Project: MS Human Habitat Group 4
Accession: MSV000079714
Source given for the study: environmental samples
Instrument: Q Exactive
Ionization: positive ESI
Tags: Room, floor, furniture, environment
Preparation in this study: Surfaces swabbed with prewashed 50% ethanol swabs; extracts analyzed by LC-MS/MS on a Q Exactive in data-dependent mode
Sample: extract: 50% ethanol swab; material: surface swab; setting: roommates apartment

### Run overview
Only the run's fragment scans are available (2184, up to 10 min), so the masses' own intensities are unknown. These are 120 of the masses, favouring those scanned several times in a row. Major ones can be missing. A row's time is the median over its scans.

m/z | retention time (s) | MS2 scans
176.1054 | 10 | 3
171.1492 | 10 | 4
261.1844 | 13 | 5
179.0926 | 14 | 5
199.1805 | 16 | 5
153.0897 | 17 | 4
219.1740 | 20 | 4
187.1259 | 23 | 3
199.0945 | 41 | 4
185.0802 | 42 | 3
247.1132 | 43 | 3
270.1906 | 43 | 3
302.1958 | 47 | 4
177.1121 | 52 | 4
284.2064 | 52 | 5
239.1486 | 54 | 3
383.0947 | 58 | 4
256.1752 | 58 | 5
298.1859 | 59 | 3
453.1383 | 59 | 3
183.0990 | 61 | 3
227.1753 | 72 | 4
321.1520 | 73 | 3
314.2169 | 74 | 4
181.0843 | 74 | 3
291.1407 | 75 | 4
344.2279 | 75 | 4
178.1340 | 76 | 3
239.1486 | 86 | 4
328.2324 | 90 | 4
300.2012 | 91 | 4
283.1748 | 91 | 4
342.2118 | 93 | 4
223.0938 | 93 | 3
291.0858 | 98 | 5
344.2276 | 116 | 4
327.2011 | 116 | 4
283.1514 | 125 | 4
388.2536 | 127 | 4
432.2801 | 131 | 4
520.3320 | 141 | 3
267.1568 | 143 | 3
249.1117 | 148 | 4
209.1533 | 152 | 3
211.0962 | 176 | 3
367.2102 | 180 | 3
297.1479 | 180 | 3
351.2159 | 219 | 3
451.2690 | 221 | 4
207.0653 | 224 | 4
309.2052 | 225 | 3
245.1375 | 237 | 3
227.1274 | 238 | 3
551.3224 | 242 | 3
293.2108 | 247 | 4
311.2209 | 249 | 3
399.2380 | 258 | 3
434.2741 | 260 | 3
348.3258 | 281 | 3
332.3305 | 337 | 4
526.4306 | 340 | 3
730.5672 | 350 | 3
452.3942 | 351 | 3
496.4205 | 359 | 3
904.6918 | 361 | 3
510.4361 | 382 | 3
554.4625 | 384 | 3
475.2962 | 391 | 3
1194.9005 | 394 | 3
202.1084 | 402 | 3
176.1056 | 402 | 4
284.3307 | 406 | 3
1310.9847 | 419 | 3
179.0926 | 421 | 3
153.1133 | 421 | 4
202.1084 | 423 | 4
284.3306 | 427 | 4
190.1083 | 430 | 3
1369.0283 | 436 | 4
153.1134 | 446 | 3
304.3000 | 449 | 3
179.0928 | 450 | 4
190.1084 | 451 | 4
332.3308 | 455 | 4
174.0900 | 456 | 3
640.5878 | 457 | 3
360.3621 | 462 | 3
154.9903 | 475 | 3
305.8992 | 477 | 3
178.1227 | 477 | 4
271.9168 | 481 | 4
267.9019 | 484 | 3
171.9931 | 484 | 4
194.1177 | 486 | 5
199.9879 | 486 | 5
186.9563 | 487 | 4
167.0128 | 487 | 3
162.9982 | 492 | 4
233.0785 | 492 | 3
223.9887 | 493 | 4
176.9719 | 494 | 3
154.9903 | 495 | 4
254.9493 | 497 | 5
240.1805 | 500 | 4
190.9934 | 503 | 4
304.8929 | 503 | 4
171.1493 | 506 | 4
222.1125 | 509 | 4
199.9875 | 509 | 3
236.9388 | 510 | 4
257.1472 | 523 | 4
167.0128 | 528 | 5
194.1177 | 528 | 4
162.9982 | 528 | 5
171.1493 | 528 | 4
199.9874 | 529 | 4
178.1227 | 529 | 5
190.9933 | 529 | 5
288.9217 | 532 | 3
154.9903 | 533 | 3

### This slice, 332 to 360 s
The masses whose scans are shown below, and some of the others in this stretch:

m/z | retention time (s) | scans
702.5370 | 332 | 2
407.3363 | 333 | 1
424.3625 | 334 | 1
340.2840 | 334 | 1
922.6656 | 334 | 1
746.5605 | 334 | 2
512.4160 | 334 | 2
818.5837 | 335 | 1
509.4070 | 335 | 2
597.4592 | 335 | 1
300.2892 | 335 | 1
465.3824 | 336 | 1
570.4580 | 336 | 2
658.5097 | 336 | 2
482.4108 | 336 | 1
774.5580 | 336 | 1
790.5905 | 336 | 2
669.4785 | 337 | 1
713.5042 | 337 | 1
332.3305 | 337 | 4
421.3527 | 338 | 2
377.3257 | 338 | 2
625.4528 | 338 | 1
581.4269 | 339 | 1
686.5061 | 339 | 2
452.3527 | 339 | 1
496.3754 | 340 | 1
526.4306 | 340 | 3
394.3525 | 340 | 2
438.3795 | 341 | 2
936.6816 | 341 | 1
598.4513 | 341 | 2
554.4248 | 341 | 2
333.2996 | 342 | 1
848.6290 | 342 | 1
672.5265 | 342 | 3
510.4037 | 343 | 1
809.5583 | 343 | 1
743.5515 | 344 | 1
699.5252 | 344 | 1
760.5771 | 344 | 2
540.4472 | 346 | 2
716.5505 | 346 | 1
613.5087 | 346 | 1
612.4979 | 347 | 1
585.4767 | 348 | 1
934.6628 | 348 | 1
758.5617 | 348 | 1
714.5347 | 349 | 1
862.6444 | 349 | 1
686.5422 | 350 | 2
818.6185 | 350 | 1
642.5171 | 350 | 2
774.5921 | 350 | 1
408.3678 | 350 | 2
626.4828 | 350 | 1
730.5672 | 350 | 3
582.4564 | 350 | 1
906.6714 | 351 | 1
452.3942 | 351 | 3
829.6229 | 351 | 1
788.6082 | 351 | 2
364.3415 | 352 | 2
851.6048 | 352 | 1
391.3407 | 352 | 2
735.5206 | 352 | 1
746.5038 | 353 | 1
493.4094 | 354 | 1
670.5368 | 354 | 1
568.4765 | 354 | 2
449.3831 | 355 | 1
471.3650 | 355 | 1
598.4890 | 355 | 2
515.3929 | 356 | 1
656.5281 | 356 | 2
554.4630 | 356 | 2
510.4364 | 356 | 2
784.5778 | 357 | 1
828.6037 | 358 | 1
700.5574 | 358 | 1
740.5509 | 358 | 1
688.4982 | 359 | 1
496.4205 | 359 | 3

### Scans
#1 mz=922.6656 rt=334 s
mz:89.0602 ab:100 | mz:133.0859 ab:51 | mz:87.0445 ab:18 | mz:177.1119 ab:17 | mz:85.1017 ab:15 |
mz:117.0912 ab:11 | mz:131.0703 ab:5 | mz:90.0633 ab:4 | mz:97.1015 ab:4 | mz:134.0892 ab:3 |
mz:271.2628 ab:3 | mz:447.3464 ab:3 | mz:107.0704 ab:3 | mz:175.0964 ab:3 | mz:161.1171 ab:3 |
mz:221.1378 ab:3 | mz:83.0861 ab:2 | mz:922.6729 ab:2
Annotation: Likely formula C45H92O17 ([M+NH4]+, ion C45H96NO17+). Estimated probability 0.86.
Ranked candidates for C45H92O17 [M+NH4]+: CCCCCCCCCCCCCOCCOCCOCCOCCOCCOCCOCCOCCOCCOCCOCCOCCOCCOCCOCCOCCO 0.41; CC(C)CCCCCCCCCCOCCOCCOCCOCCOCCOCCOCCOCCOCCOCCOCCOCCOCCOCCOCCOCCO 0.03; other 0.56
Peak assignments: 85.1017 C6H13+; 87.0445 C4H7O2+; 89.0602 C4H9O2+; 117.0912 C6H13O2+; 131.0703 C6H11O3+; 177.1119 C8H17O4+; 922.6729 C45H96NO17+ (precursor)

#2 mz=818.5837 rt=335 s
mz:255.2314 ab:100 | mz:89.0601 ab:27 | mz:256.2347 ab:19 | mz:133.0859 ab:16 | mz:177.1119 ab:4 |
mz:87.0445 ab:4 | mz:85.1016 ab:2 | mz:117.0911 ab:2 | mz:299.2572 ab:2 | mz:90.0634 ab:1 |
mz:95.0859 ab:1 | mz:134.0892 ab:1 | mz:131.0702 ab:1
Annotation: Likely CCCCCCCCCCCCCC(=O)OCCOCCOCCOCCOCCOCCOCCOCCOCCOCCOCCOCCOCCO or a close isomer (C40H80O15, [M+NH4]+). Estimated probability 0.78.
Peak assignments: 89.0601 C4H9O2+; 177.1119 C8H17O4+; 255.2314 C16H31O2+

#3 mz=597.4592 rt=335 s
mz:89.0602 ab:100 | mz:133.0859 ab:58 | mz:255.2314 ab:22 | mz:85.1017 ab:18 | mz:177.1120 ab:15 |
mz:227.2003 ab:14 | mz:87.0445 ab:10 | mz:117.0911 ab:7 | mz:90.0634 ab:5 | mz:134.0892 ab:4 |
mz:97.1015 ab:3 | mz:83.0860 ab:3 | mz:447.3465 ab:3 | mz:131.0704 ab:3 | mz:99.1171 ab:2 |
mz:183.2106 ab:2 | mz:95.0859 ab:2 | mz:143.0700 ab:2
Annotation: Small ions: 117.0911 C6H13O2+, 89.0602 C4H9O2+, 87.0445 C4H7O2+, 85.1017 C6H13+. Candidate ion formulas, none certain: C30H66N2O7P+, score 0.43; C31H65O10+, score 0.10. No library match.

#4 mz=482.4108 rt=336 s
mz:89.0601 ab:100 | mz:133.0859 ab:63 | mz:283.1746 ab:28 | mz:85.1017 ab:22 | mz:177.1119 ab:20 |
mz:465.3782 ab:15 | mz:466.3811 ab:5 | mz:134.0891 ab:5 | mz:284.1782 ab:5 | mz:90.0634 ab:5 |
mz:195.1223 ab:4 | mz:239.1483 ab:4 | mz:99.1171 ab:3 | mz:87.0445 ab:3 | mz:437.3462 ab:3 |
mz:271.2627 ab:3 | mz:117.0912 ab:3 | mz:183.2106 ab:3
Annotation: Small ions: 89.0601 C4H9O2+, 85.1017 C6H13+. No confident formula. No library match.

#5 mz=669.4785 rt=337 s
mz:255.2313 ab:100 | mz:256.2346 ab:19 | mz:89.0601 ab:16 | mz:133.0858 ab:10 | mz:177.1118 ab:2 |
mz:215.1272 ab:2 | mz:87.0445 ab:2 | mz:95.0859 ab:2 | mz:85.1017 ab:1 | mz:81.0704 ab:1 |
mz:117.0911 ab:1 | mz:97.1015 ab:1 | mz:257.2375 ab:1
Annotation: Ion formula probably C34H69O12+. This ion alone may not settle the call. Estimated probability 0.59.
Peak assignments: 89.0601 C4H9O2+; 255.2313 C16H31O2+

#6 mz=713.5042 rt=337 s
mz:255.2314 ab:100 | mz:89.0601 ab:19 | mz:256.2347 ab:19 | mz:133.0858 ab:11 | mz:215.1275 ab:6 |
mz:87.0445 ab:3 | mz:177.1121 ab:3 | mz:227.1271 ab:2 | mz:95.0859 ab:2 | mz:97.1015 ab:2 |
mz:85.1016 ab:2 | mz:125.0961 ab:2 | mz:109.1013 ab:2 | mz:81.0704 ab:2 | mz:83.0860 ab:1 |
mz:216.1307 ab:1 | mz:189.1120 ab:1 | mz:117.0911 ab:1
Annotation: Likely CCCCCCCCCCCCCC(=O)OCCOCCOCCOCCOCCOCCOCCOCCOCCOCCOCCO or a close isomer (C36H72O13, [M+H]+). Estimated probability 0.71.
Peak assignments: 89.0601 C4H9O2+; 215.1275 C11H19O4+; 255.2314 C16H31O2+

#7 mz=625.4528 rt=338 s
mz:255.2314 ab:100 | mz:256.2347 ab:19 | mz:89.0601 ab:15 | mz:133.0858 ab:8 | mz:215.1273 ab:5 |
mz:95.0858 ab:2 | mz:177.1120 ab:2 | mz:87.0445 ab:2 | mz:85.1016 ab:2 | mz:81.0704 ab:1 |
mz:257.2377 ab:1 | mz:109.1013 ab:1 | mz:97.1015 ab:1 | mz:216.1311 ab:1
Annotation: Likely CCCCCCCCCCCCCC(=O)OCCOCCOCCOCCOCCOCCOCCOCCOCCO or a close isomer (C32H64O11, [M+H]+). Estimated probability 0.72.
Peak assignments: 89.0601 C4H9O2+; 215.1273 C11H19O4+; 255.2314 C16H31O2+

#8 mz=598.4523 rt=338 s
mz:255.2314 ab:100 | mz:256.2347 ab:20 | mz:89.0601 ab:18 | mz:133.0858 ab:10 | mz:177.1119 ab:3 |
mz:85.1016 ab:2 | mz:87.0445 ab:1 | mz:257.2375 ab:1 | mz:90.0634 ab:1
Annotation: Tentatively CCCCCCCCCCCCCC(=O)OCCOCCOCCOCCOCCOCCOCCOCCO or a related isomer (C30H60O10, [M+NH4]+). Estimated probability 0.66.
Peak assignments: 89.0601 C4H9O2+; 255.2314 C16H31O2+

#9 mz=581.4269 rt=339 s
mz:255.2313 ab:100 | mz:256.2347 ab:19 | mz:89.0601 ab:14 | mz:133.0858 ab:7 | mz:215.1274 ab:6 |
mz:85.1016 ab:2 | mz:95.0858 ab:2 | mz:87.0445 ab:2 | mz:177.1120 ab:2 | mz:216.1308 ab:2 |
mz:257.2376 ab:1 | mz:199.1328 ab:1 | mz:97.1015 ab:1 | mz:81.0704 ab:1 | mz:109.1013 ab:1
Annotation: Elutes with scan 8, and the two masses fit one molecule, C30H60O10, as [M+NH4]+ there and [M+H]+ here. The ion is then C30H61O10+.
Peak assignments: 89.0601 C4H9O2+; 215.1274 C11H19O4+; 255.2313 C16H31O2+

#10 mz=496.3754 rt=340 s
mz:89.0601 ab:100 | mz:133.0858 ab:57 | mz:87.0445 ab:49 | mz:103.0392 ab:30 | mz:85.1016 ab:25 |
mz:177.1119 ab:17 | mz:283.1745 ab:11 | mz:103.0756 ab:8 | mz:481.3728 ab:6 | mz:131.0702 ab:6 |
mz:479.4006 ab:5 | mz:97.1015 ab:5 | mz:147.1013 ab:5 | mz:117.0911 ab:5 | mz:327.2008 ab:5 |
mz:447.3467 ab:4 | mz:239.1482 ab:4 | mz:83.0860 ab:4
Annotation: Candidate ion formulas, none certain: C25H55NO6P+, score 0.76. The first would be C25H54NO6P as [M+H]+. Assuming C25H55NO6P+: fragment formulas: 147.1013 C7H15O3+, 131.0702 C6H11O3+, 117.0911 C6H13O2+, 103.0756 C5H11O2+, 103.0392 C4H7O3+, 97.1015 C7H13+, 87.0445 C4H7O2+, 85.1016 C6H13+. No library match.

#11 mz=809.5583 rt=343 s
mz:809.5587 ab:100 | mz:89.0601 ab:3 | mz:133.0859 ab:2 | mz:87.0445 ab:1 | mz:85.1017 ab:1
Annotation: Likely formula C40H82O14 ([M+Na]+, ion C40H82NaO14+). This ion alone may not settle the call. Estimated probability 0.87.
Peak assignments: 85.1017 C6H13+; 87.0445 C4H7O2+; 89.0601 C4H9O2+; 809.5587 C40H82NaO14+ (precursor)

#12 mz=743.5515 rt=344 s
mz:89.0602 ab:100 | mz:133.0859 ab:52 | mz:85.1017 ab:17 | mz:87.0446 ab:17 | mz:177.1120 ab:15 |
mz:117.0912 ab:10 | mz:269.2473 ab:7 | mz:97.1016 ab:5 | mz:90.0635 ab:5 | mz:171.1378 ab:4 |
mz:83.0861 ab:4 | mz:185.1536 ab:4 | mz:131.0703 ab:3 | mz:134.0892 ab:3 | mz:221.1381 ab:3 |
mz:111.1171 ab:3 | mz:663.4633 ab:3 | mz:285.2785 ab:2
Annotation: Tentatively CCCCCCCCCCCCCCOCCOCCOCCOCCOCCOCCOCCOCCOCCOCCOCCOCCO or a related isomer (C38H78O13, [M+H]+). Estimated probability 0.51.
Ranked candidates for C38H78O13 [M+H]+: CCCCCCCCCCCCCCOCCOCCOCCOCCOCCOCCOCCOCCOCCOCCOCCOCCO 0.41; other 0.59
Peak assignments: 85.1017 C6H13+; 87.0446 C4H7O2+; 89.0602 C4H9O2+; 97.1016 C7H13+; 117.0912 C6H13O2+; 177.1120 C8H17O4+; 269.2473 C17H33O2+

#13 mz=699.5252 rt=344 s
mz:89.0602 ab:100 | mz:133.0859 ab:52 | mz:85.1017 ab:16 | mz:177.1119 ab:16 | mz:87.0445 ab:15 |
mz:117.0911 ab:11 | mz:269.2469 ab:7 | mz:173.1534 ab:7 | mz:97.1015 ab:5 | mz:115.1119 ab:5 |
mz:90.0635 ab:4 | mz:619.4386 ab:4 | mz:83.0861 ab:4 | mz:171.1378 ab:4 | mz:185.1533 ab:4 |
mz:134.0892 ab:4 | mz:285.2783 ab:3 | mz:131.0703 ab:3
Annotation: Likely formula C36H74O12 ([M+H]+, ion C36H75O12+). Estimated probability 0.71.
Ranked candidates for C36H74O12 [M+H]+: CCCCCCCCCCCCCCOCCOCCOCCOCCOCCOCCOCCOCCOCCOCCOCCO 0.44; other 0.56
Peak assignments: 83.0861 C6H11+; 85.1017 C6H13+; 87.0445 C4H7O2+; 89.0602 C4H9O2+; 97.1015 C7H13+; 115.1119 C7H15O+; 117.0911 C6H13O2+; 173.1534 C10H21O2+; 177.1119 C8H17O4+; 269.2469 C17H33O2+

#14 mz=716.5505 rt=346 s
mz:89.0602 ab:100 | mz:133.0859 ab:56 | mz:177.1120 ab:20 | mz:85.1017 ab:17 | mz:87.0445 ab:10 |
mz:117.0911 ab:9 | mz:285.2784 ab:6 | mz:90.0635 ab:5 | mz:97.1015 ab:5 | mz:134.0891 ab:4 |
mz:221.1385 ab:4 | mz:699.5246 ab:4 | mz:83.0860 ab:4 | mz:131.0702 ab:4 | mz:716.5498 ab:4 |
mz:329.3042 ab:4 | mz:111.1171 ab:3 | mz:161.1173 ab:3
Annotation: Elutes with scan 13, and the two masses fit one molecule, C36H74O12, as [M+H]+ there and [M+NH4]+ here. Tentatively CCCCCCCCCCCCCCOCCOCCOCCOCCOCCOCCOCCOCCOCCOCCOCCO or a related isomer (C36H74O12, [M+NH4]+). Estimated probability 0.69.
Peak assignments: 83.0860 C6H11+; 85.1017 C6H13+; 87.0445 C4H7O2+; 89.0602 C4H9O2+; 97.1015 C7H13+; 117.0911 C6H13O2+; 177.1120 C8H17O4+; 221.1385 C10H21O5+; 285.2784 C18H37O2+; 699.5246 C36H75O12+ (loss of NH3); 716.5498 C36H78NO12+ (precursor)

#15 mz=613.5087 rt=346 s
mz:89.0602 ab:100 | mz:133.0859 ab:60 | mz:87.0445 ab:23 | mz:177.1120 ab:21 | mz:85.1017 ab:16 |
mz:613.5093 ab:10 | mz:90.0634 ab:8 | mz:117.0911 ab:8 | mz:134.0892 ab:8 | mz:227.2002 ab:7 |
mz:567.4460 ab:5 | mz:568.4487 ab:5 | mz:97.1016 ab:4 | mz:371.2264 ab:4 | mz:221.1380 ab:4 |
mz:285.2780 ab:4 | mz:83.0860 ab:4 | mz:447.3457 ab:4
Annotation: Likely formula C32H66O9 ([M+NH4]+, ion C32H70NO9+). What was isolated is the M+1 isotope of that ion. Estimated probability 0.88.

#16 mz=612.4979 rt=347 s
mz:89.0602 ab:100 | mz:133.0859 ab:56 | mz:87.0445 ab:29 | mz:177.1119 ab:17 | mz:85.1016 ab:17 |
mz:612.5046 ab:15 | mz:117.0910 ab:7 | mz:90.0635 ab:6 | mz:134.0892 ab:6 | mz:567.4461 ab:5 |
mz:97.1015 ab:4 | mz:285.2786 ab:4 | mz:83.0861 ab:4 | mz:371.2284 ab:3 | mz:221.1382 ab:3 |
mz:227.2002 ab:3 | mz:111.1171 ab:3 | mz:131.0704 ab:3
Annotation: Small ions: 117.0910 C6H13O2+, 89.0602 C4H9O2+, 87.0445 C4H7O2+, 85.1016 C6H13+. No confident formula. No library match.

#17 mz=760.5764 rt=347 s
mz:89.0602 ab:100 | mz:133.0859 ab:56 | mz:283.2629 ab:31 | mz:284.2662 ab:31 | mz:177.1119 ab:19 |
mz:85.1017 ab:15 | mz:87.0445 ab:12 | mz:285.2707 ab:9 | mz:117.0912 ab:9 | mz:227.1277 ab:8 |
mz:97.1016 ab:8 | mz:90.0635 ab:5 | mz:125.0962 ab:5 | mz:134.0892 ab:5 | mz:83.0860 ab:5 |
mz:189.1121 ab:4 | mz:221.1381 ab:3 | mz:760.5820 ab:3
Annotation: Comes out with scan 12, and the two masses fit one molecule, C38H78O13, as [M+H]+ there and [M+NH4]+ here. Tentatively CCCCCCCCCCCCCCOCCOCCOCCOCCOCCOCCOCCOCCOCCOCCOCCOCCO or a related isomer (C38H78O13, [M+NH4]+). Estimated probability 0.51.
Ranked candidates for C38H78O13 [M+NH4]+: CCCCCCCCCCCCCCOCCOCCOCCOCCOCCOCCOCCOCCOCCOCCOCCOCCO 0.32; other 0.68
Peak assignments: 83.0860 C6H11+; 85.1017 C6H13+; 87.0445 C4H7O2+; 89.0602 C4H9O2+; 97.1016 C7H13+; 117.0912 C6H13O2+; 125.0962 C8H13O+; 177.1119 C8H17O4+; 189.1121 C9H17O4+; 227.1277 C12H19O4+; 283.2629 C18H35O2+; 760.5820 C38H82NO13+ (precursor)

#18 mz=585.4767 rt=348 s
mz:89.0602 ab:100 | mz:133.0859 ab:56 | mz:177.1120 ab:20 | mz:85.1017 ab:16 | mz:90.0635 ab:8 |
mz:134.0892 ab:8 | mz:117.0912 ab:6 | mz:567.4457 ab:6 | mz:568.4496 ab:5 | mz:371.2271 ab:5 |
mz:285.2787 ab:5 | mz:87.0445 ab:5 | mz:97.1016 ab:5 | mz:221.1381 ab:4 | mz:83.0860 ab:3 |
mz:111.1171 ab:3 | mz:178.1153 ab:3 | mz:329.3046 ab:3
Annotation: Tentatively CCCCCCCCOCCOCCOCCOCCOCCOCCOCCOCCOCCCCCC or a related isomer (C30H62O9, [M+NH4]+). What was isolated is the M+1 isotope of that ion. Estimated probability 0.51.

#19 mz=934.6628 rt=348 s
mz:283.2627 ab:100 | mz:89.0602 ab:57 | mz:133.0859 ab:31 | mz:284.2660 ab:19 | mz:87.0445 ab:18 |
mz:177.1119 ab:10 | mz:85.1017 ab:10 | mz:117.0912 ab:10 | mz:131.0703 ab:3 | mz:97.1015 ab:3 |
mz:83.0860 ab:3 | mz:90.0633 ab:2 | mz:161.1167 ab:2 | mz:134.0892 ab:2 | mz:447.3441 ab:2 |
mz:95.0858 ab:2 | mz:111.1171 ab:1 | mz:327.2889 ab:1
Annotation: Likely CCCCCCCCCCCCCCCC(=O)OCCOCCOCCOCCOCCOCCOCCOCCOCCOCCOCCOCCOCCOCCOCCO or a close isomer (C46H92O17, [M+NH4]+). Estimated probability 0.70.
Peak assignments: 85.1017 C6H13+; 87.0445 C4H7O2+; 89.0602 C4H9O2+; 117.0912 C6H13O2+; 177.1119 C8H17O4+; 283.2627 C18H35O2+

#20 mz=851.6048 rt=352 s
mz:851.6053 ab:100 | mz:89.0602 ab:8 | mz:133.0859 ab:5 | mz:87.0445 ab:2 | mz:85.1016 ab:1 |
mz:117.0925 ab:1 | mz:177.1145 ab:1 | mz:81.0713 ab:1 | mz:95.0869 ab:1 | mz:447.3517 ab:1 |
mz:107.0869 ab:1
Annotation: Likely formula C43H88O14 ([M+Na]+, ion C43H88NaO14+). This ion alone may not settle the call. Estimated probability 0.85.
Peak assignments: 85.1016 C6H13+; 87.0445 C4H7O2+; 89.0602 C4H9O2+; 851.6053 C43H88NaO14+ (precursor)

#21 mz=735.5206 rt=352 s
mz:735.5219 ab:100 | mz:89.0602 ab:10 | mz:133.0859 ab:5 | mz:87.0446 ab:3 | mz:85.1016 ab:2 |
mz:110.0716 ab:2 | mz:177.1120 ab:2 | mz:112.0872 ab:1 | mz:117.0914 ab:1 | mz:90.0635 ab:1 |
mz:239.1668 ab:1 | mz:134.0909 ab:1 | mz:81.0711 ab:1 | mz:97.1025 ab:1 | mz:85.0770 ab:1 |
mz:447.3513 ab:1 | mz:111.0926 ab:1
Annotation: Tentatively CCCCCCCCCCCCCCCOCCOCCOCCOCCOCCOCCOCCOCCOCCOCCOCCO or a related isomer (C37H76O12, [M+Na]+). This ion alone may not settle the call. Estimated probability 0.51.
Peak assignments: 85.1016 C6H13+; 87.0446 C4H7O2+; 89.0602 C4H9O2+; 117.0914 C6H13O2+; 177.1120 C8H17O4+; 735.5219 C37H76NaO12+ (precursor)

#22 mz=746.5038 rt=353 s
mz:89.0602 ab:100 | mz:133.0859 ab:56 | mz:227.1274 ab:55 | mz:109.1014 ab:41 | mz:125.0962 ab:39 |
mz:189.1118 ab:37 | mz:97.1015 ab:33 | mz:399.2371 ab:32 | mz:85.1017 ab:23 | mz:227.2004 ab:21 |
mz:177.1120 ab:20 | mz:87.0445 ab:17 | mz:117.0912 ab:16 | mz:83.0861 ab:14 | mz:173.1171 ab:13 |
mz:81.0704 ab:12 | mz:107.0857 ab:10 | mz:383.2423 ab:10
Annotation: Candidate ion formulas, none certain: C39H72NO12+, score 0.60. Assuming C39H72NO12+: fragments: 399.2371 C21H35O7+, 383.2423 C21H35O6+, 227.2004 C14H27O2+, 227.1274 C12H19O4+, 189.1118 C9H17O4+, 177.1120 C8H17O4+, 173.1171 C9H17O3+, 125.0962 C8H13O+, 117.0912 C6H13O2+, 109.1014 C8H13+, 107.0857 C8H11+, 97.1015 C7H13+, 89.0602 C4H9O2+, 87.0445 C4H7O2+, 85.1017 C6H13+, 83.0861 C6H11+, 81.0704 C6H9+. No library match.

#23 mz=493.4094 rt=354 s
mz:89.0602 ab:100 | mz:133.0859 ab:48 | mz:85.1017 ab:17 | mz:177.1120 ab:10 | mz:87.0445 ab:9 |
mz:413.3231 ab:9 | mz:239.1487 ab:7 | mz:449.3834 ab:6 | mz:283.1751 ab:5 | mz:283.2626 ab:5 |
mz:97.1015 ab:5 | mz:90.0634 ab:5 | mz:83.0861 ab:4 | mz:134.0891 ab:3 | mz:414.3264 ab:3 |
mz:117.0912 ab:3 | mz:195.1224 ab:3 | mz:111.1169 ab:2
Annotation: Tentatively CCCCCCCCCCCCCCCOCCOCCOCCOCCOCCOCCO or a related isomer (C27H56O7, [M+H]+). Estimated probability 0.54.
Peak assignments: 85.1017 C6H13+; 87.0445 C4H7O2+; 97.1015 C7H13+; 239.1487 C10H23O6+; 283.1751 C12H27O7+; 449.3834 C25H53O6+ (loss of C2H4O)

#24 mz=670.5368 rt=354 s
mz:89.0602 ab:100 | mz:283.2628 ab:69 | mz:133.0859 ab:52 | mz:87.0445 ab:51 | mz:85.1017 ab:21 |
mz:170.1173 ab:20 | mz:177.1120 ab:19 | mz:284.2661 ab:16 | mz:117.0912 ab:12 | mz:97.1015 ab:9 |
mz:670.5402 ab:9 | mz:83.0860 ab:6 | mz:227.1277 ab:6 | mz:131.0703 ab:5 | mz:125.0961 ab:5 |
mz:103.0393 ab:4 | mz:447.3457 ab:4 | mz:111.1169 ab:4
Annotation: Small ions: 131.0703 C6H11O3+, 117.0912 C6H13O2+, 97.1015 C7H13+, 89.0602 C4H9O2+, 87.0445 C4H7O2+, 85.1017 C6H13+, 83.0860 C6H11+. No confident formula. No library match.

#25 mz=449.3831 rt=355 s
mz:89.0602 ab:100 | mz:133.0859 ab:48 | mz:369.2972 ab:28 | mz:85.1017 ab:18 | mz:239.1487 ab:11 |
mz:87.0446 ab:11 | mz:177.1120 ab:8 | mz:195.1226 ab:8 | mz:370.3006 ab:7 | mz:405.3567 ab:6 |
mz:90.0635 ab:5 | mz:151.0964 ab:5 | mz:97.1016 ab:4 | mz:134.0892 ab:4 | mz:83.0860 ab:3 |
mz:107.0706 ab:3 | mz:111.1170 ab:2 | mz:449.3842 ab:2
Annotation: Tentatively CCCCCCCCCCCCCCCOCCOCCOCCOCCOCCO or a related isomer (C25H52O6, [M+H]+). Estimated probability 0.53.
Peak assignments: 85.1017 C6H13+; 87.0446 C4H7O2+; 97.1016 C7H13+; 151.0964 C6H15O4+; 195.1226 C8H19O5+; 239.1487 C10H23O6+; 405.3567 C23H49O5+ (loss of C2H4O); 449.3842 C25H53O6+ (precursor)

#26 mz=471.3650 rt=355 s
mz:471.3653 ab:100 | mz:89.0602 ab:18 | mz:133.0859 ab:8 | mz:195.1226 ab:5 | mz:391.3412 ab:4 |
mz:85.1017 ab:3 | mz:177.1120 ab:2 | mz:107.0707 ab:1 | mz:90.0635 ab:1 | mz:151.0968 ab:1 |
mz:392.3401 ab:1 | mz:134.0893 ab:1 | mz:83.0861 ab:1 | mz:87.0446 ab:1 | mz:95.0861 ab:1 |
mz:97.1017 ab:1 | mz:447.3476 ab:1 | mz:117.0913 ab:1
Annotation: Elutes with scan 25, and the two masses fit one molecule, C25H52O6, as [M+H]+ there and [M+Na]+ here. The ion is then C25H52NaO6+.
Peak assignments: 83.0861 C6H11+; 85.1017 C6H13+; 87.0446 C4H7O2+; 95.0861 C7H11+; 107.0707 C4H11O3+; 151.0968 C6H15O4+; 195.1226 C8H19O5+; 391.3412 C22H47O5+ (loss of C3H5NaO); 471.3653 C25H52NaO6+ (precursor)

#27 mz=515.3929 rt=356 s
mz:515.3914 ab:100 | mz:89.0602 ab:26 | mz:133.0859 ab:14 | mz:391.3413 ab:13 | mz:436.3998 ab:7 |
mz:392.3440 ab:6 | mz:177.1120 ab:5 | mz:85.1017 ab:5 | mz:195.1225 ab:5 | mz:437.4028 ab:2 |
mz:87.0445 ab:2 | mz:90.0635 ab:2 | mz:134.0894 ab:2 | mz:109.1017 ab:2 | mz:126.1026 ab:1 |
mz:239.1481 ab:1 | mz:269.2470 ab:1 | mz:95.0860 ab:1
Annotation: Elutes with scan 23, and the two masses fit one molecule, C27H56O7, as [M+H]+ there and [M+Na]+ here. So this ion is probably C27H56NaO7+.
Peak assignments: 85.1017 C6H13+; 87.0445 C4H7O2+; 95.0860 C7H11+; 109.1017 C8H13+; 195.1225 C8H19O5+; 239.1481 C10H23O6+; 269.2470 C17H33O2+; 391.3413 C22H47O5+; 515.3914 C27H56NaO7+ (precursor)

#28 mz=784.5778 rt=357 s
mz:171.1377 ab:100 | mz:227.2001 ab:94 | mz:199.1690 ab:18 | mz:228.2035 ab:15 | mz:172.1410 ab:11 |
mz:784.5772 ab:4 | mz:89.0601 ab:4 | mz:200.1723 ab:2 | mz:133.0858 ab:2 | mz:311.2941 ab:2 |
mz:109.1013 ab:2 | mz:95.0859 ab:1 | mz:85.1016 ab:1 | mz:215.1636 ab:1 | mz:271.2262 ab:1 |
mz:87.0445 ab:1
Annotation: Likely CCCCCCCCCCCC(=O)OCCOCCOCCOCCOCCOCCOCCOCCOCCOCCOC(=O)CCCCCCC or a close isomer (C40H78O13, [M+NH4]+). Estimated probability 0.72.
Peak assignments: 171.1377 C10H19O2+; 199.1690 C12H23O2+; 227.2001 C14H27O2+; 784.5772 C40H82NO13+ (precursor)

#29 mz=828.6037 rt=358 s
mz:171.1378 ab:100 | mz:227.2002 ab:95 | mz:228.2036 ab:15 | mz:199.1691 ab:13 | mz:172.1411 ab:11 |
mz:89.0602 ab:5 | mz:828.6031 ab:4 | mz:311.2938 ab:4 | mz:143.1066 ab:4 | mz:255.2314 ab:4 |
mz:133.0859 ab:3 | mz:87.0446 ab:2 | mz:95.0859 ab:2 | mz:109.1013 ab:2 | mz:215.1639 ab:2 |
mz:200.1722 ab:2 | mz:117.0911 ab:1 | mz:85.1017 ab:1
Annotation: Likely CCCCCCCCCCCC(=O)OCCOCCOCCOCCOCCOCCOCCOCCOCCOCCOCCOC(=O)CCCCCCC or a close isomer (C42H82O14, [M+NH4]+). Estimated probability 0.75.
Peak assignments: 89.0602 C4H9O2+; 171.1378 C10H19O2+; 199.1691 C12H23O2+; 227.2002 C14H27O2+; 311.2938 C20H39O2+; 828.6031 C42H86NO14+ (precursor)

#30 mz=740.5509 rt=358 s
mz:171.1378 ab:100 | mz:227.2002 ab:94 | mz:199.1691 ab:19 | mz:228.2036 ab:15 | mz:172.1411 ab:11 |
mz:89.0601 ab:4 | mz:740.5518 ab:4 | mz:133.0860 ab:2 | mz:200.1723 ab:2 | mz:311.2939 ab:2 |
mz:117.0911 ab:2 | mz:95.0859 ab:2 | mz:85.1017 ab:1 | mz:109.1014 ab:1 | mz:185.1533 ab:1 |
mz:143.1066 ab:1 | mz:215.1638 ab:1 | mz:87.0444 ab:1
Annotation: Likely CCCCCCCCCCCC(=O)OCCOCCOCCOCCOCCOCCOCCOCCOCCOC(=O)CCCCCCC or a close isomer (C38H74O12, [M+NH4]+). Estimated probability 0.72.
Peak assignments: 89.0601 C4H9O2+; 171.1378 C10H19O2+; 199.1691 C12H23O2+; 227.2002 C14H27O2+; 740.5518 C38H78NO12+ (precursor)

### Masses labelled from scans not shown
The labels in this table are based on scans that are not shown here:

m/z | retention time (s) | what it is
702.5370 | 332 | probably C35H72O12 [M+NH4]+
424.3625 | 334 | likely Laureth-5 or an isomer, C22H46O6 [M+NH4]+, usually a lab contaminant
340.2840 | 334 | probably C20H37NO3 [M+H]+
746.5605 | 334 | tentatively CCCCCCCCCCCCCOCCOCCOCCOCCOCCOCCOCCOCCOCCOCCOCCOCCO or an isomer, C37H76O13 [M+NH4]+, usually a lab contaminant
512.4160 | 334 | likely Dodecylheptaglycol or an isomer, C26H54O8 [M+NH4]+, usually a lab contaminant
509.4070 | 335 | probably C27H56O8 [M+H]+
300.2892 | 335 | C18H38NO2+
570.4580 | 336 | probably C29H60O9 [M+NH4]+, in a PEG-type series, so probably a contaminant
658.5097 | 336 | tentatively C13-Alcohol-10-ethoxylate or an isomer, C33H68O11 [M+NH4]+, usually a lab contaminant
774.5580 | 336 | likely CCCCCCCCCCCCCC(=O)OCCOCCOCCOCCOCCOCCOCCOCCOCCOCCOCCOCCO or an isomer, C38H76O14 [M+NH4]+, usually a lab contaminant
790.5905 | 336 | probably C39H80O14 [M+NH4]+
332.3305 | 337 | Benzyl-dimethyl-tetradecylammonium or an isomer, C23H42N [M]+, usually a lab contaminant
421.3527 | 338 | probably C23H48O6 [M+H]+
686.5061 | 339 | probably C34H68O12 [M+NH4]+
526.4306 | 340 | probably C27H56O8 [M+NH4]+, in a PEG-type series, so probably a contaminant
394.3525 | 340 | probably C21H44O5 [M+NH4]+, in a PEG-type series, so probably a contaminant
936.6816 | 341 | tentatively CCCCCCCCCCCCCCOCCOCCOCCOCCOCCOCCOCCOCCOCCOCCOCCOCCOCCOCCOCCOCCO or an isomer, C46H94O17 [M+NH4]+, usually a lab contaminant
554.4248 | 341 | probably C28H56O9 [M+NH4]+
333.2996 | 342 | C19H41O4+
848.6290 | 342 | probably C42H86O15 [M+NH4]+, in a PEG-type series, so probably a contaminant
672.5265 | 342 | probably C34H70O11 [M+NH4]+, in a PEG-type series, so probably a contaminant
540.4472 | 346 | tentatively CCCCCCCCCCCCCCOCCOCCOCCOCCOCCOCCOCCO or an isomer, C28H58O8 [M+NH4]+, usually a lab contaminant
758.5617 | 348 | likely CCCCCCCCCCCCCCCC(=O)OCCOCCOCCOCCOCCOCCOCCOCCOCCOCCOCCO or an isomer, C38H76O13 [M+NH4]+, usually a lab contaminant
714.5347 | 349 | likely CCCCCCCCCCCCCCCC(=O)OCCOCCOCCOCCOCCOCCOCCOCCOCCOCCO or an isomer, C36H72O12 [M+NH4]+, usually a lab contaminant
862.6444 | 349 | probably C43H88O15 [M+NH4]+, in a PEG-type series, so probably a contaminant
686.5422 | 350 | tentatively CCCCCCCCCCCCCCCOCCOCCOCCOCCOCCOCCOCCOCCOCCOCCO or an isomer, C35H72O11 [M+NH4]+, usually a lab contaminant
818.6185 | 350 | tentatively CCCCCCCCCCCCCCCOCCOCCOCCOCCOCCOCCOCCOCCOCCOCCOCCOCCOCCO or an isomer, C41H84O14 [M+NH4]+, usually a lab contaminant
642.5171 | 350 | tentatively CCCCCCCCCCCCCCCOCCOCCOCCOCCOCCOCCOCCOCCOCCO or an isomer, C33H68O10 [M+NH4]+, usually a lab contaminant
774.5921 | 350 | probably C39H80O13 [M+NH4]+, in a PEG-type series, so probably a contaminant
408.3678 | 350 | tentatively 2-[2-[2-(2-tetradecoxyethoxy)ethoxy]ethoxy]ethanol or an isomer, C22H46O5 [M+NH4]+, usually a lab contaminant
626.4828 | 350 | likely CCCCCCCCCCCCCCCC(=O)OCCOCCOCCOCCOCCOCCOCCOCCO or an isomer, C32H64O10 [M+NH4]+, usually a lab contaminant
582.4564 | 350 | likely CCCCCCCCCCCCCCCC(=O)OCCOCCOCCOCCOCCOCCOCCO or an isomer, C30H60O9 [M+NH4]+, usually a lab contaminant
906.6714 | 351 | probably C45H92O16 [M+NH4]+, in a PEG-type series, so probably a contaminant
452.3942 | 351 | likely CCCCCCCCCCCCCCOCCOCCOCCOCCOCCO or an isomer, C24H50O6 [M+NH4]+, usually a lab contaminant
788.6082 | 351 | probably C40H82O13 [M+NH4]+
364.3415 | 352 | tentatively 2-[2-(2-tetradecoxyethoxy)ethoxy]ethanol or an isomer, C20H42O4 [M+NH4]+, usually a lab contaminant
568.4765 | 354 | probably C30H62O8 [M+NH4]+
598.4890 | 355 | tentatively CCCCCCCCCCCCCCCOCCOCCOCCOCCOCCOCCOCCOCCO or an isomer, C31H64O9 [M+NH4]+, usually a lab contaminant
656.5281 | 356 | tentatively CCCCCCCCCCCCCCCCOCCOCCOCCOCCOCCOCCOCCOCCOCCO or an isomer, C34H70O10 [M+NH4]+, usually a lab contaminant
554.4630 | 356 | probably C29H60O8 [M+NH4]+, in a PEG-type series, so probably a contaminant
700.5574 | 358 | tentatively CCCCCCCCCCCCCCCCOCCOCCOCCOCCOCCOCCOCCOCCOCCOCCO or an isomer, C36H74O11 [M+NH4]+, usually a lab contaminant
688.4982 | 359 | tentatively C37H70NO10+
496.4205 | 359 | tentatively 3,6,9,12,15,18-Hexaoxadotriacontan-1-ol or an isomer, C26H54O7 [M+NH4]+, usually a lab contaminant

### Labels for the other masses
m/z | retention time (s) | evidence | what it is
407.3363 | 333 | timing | probably [M+H]+ of the molecule that gives 424.3625 (likely Laureth-5 or an isomer), usually a lab contaminant
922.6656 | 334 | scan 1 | probably C45H92O17 [M+NH4]+
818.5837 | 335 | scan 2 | likely CCCCCCCCCCCCCC(=O)OCCOCCOCCOCCOCCOCCOCCOCCOCCOCCOCCOCCOCCO or an isomer, C40H80O15 [M+NH4]+, usually a lab contaminant
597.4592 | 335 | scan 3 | unknown
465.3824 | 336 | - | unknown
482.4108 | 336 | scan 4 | unknown
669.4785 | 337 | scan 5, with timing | probably [M+H]+ of the molecule that gives 686.5061 (C34H68O12)
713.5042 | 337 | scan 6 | likely CCCCCCCCCCCCCC(=O)OCCOCCOCCOCCOCCOCCOCCOCCOCCOCCOCCO or an isomer, C36H72O13 [M+H]+, usually a lab contaminant
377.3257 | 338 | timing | probably [M+H]+ of the molecule that gives 394.3525 (C21H44O5), in a PEG-type series, so probably a contaminant
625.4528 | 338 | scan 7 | likely CCCCCCCCCCCCCC(=O)OCCOCCOCCOCCOCCOCCOCCOCCOCCO or an isomer, C32H64O11 [M+H]+, usually a lab contaminant
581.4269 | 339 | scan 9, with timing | probably [M+H]+ of the molecule that gives 598.4513 (tentatively CCCCCCCCCCCCCC(=O)OCCOCCOCCOCCOCCOCCOCCOCCO or an isomer), usually a lab contaminant
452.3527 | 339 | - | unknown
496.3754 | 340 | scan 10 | unknown
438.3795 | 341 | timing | probably [M+NH4]+ of the molecule that gives 421.3527 (C23H48O6)
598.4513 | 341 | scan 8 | tentatively CCCCCCCCCCCCCC(=O)OCCOCCOCCOCCOCCOCCOCCOCCO or an isomer, C30H60O10 [M+NH4]+, usually a lab contaminant
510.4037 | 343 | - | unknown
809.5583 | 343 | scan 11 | probably C40H82O14 [M+Na]+
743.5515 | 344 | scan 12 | tentatively CCCCCCCCCCCCCCOCCOCCOCCOCCOCCOCCOCCOCCOCCOCCOCCOCCO or an isomer, C38H78O13 [M+H]+, usually a lab contaminant
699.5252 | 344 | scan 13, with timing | probably [M+H]+ of the molecule that gives 716.5505 (C36H74O12), usually a lab contaminant
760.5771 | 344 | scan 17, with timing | probably [M+NH4]+ of the molecule that gives 743.5515 (C38H78O13), usually a lab contaminant
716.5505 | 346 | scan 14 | tentatively CCCCCCCCCCCCCCOCCOCCOCCOCCOCCOCCOCCOCCOCCOCCOCCO or an isomer, C36H74O12 [M+NH4]+, usually a lab contaminant
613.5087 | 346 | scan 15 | perhaps an isotope peak of C32H70NO9+
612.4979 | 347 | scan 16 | unknown
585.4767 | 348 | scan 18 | perhaps an isotope peak of C30H66NO9+
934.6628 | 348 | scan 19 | likely CCCCCCCCCCCCCCCC(=O)OCCOCCOCCOCCOCCOCCOCCOCCOCCOCCOCCOCCOCCOCCOCCO or an isomer, C46H92O17 [M+NH4]+, usually a lab contaminant
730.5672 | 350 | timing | probably [M+NH4]+ of the molecule that gives 735.5206 (C37H76O12), usually a lab contaminant
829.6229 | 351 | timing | probably [M+H]+ of the molecule that gives 851.6048 (C43H88O14)
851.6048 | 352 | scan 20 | probably C43H88O14 [M+Na]+
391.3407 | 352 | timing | probably [M+H]+ of the molecule that gives 408.3678 (C22H46O5), usually a lab contaminant
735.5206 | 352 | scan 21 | tentatively CCCCCCCCCCCCCCCOCCOCCOCCOCCOCCOCCOCCOCCOCCOCCOCCO or an isomer, C37H76O12 [M+Na]+, usually a lab contaminant
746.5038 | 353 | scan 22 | unknown
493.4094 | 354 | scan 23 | tentatively CCCCCCCCCCCCCCCOCCOCCOCCOCCOCCOCCO or an isomer, C27H56O7 [M+H]+, usually a lab contaminant
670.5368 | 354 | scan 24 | unknown
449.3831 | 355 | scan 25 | tentatively CCCCCCCCCCCCCCCOCCOCCOCCOCCOCCO or an isomer, C25H52O6 [M+H]+, usually a lab contaminant
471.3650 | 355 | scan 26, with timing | probably [M+Na]+ of the molecule that gives 449.3831 (tentatively CCCCCCCCCCCCCCCOCCOCCOCCOCCOCCO or an isomer), usually a lab contaminant
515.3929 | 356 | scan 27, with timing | probably [M+Na]+ of the molecule that gives 493.4094 (tentatively CCCCCCCCCCCCCCCOCCOCCOCCOCCOCCOCCO or an isomer), usually a lab contaminant
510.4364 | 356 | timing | probably [M+NH4]+ of the molecule that gives 493.4094 (tentatively CCCCCCCCCCCCCCCOCCOCCOCCOCCOCCOCCO or an isomer), usually a lab contaminant
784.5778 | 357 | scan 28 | likely CCCCCCCCCCCC(=O)OCCOCCOCCOCCOCCOCCOCCOCCOCCOCCOC(=O)CCCCCCC or an isomer, C40H78O13 [M+NH4]+, usually a lab contaminant
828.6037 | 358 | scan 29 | likely CCCCCCCCCCCC(=O)OCCOCCOCCOCCOCCOCCOCCOCCOCCOCCOCCOC(=O)CCCCCCC or an isomer, C42H82O14 [M+NH4]+, usually a lab contaminant
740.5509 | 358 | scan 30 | likely CCCCCCCCCCCC(=O)OCCOCCOCCOCCOCCOCCOCCOCCOCCOC(=O)CCCCCCC or an isomer, C38H74O12 [M+NH4]+, usually a lab contaminant

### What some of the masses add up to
- At 334 s, 2 masses probably come from one molecule, likely Laureth-5 or an isomer (C22H46O6), usually a lab contaminant: 424.3625 [M+NH4]+ and 407.3363 [M+H]+.
- At 338 s, 2 masses probably come from one molecule, C23H48O6: 421.3527 [M+H]+ and 438.3795 [M+NH4]+.
- At 339 s, 2 masses probably come from one molecule, C34H68O12: 686.5061 [M+NH4]+ and 669.4785 [M+H]+.
- At 340 s, 2 masses probably come from one molecule, C21H44O5, in a PEG-type series, so probably a contaminant: 394.3525 [M+NH4]+ and 377.3257 [M+H]+.
- At 341 s, 2 masses probably come from one molecule, tentatively CCCCCCCCCCCCCC(=O)OCCOCCOCCOCCOCCOCCOCCOCCO or an isomer (C30H60O10), usually a lab contaminant: 598.4513 [M+NH4]+ and 581.4269 [M+H]+.
- At 344 s, 2 masses probably come from one molecule, tentatively CCCCCCCCCCCCCCOCCOCCOCCOCCOCCOCCOCCOCCOCCOCCOCCOCCO or an isomer (C38H78O13), usually a lab contaminant: 743.5515 [M+H]+ and 760.5771 [M+NH4]+.
- At 346 s, 2 masses probably come from one molecule, tentatively CCCCCCCCCCCCCCOCCOCCOCCOCCOCCOCCOCCOCCOCCOCCOCCO or an isomer (C36H74O12), usually a lab contaminant: 716.5505 [M+NH4]+ and 699.5252 [M+H]+.
- At 350 s, 2 masses probably come from one molecule, tentatively 2-[2-[2-(2-tetradecoxyethoxy)ethoxy]ethoxy]ethanol or an isomer (C22H46O5), usually a lab contaminant: 408.3678 [M+NH4]+ and 391.3407 [M+H]+.
- At 352 s, 2 masses probably come from one molecule, C43H88O14: 851.6048 [M+Na]+ and 829.6229 [M+H]+.
- At 352 s, 2 masses probably come from one molecule, tentatively CCCCCCCCCCCCCCCOCCOCCOCCOCCOCCOCCOCCOCCOCCOCCOCCO or an isomer (C37H76O12), usually a lab contaminant: 735.5206 [M+Na]+ and 730.5672 [M+NH4]+.
- At 354 s, 3 masses probably come from one molecule, tentatively CCCCCCCCCCCCCCCOCCOCCOCCOCCOCCOCCO or an isomer (C27H56O7), usually a lab contaminant: 493.4094 [M+H]+, 515.3929 [M+Na]+ and 510.4364 [M+NH4]+.
- At 355 s, 2 masses probably come from one molecule, tentatively CCCCCCCCCCCCCCCOCCOCCOCCOCCOCCO or an isomer (C25H52O6), usually a lab contaminant: 449.3831 [M+H]+ and 471.3650 [M+Na]+.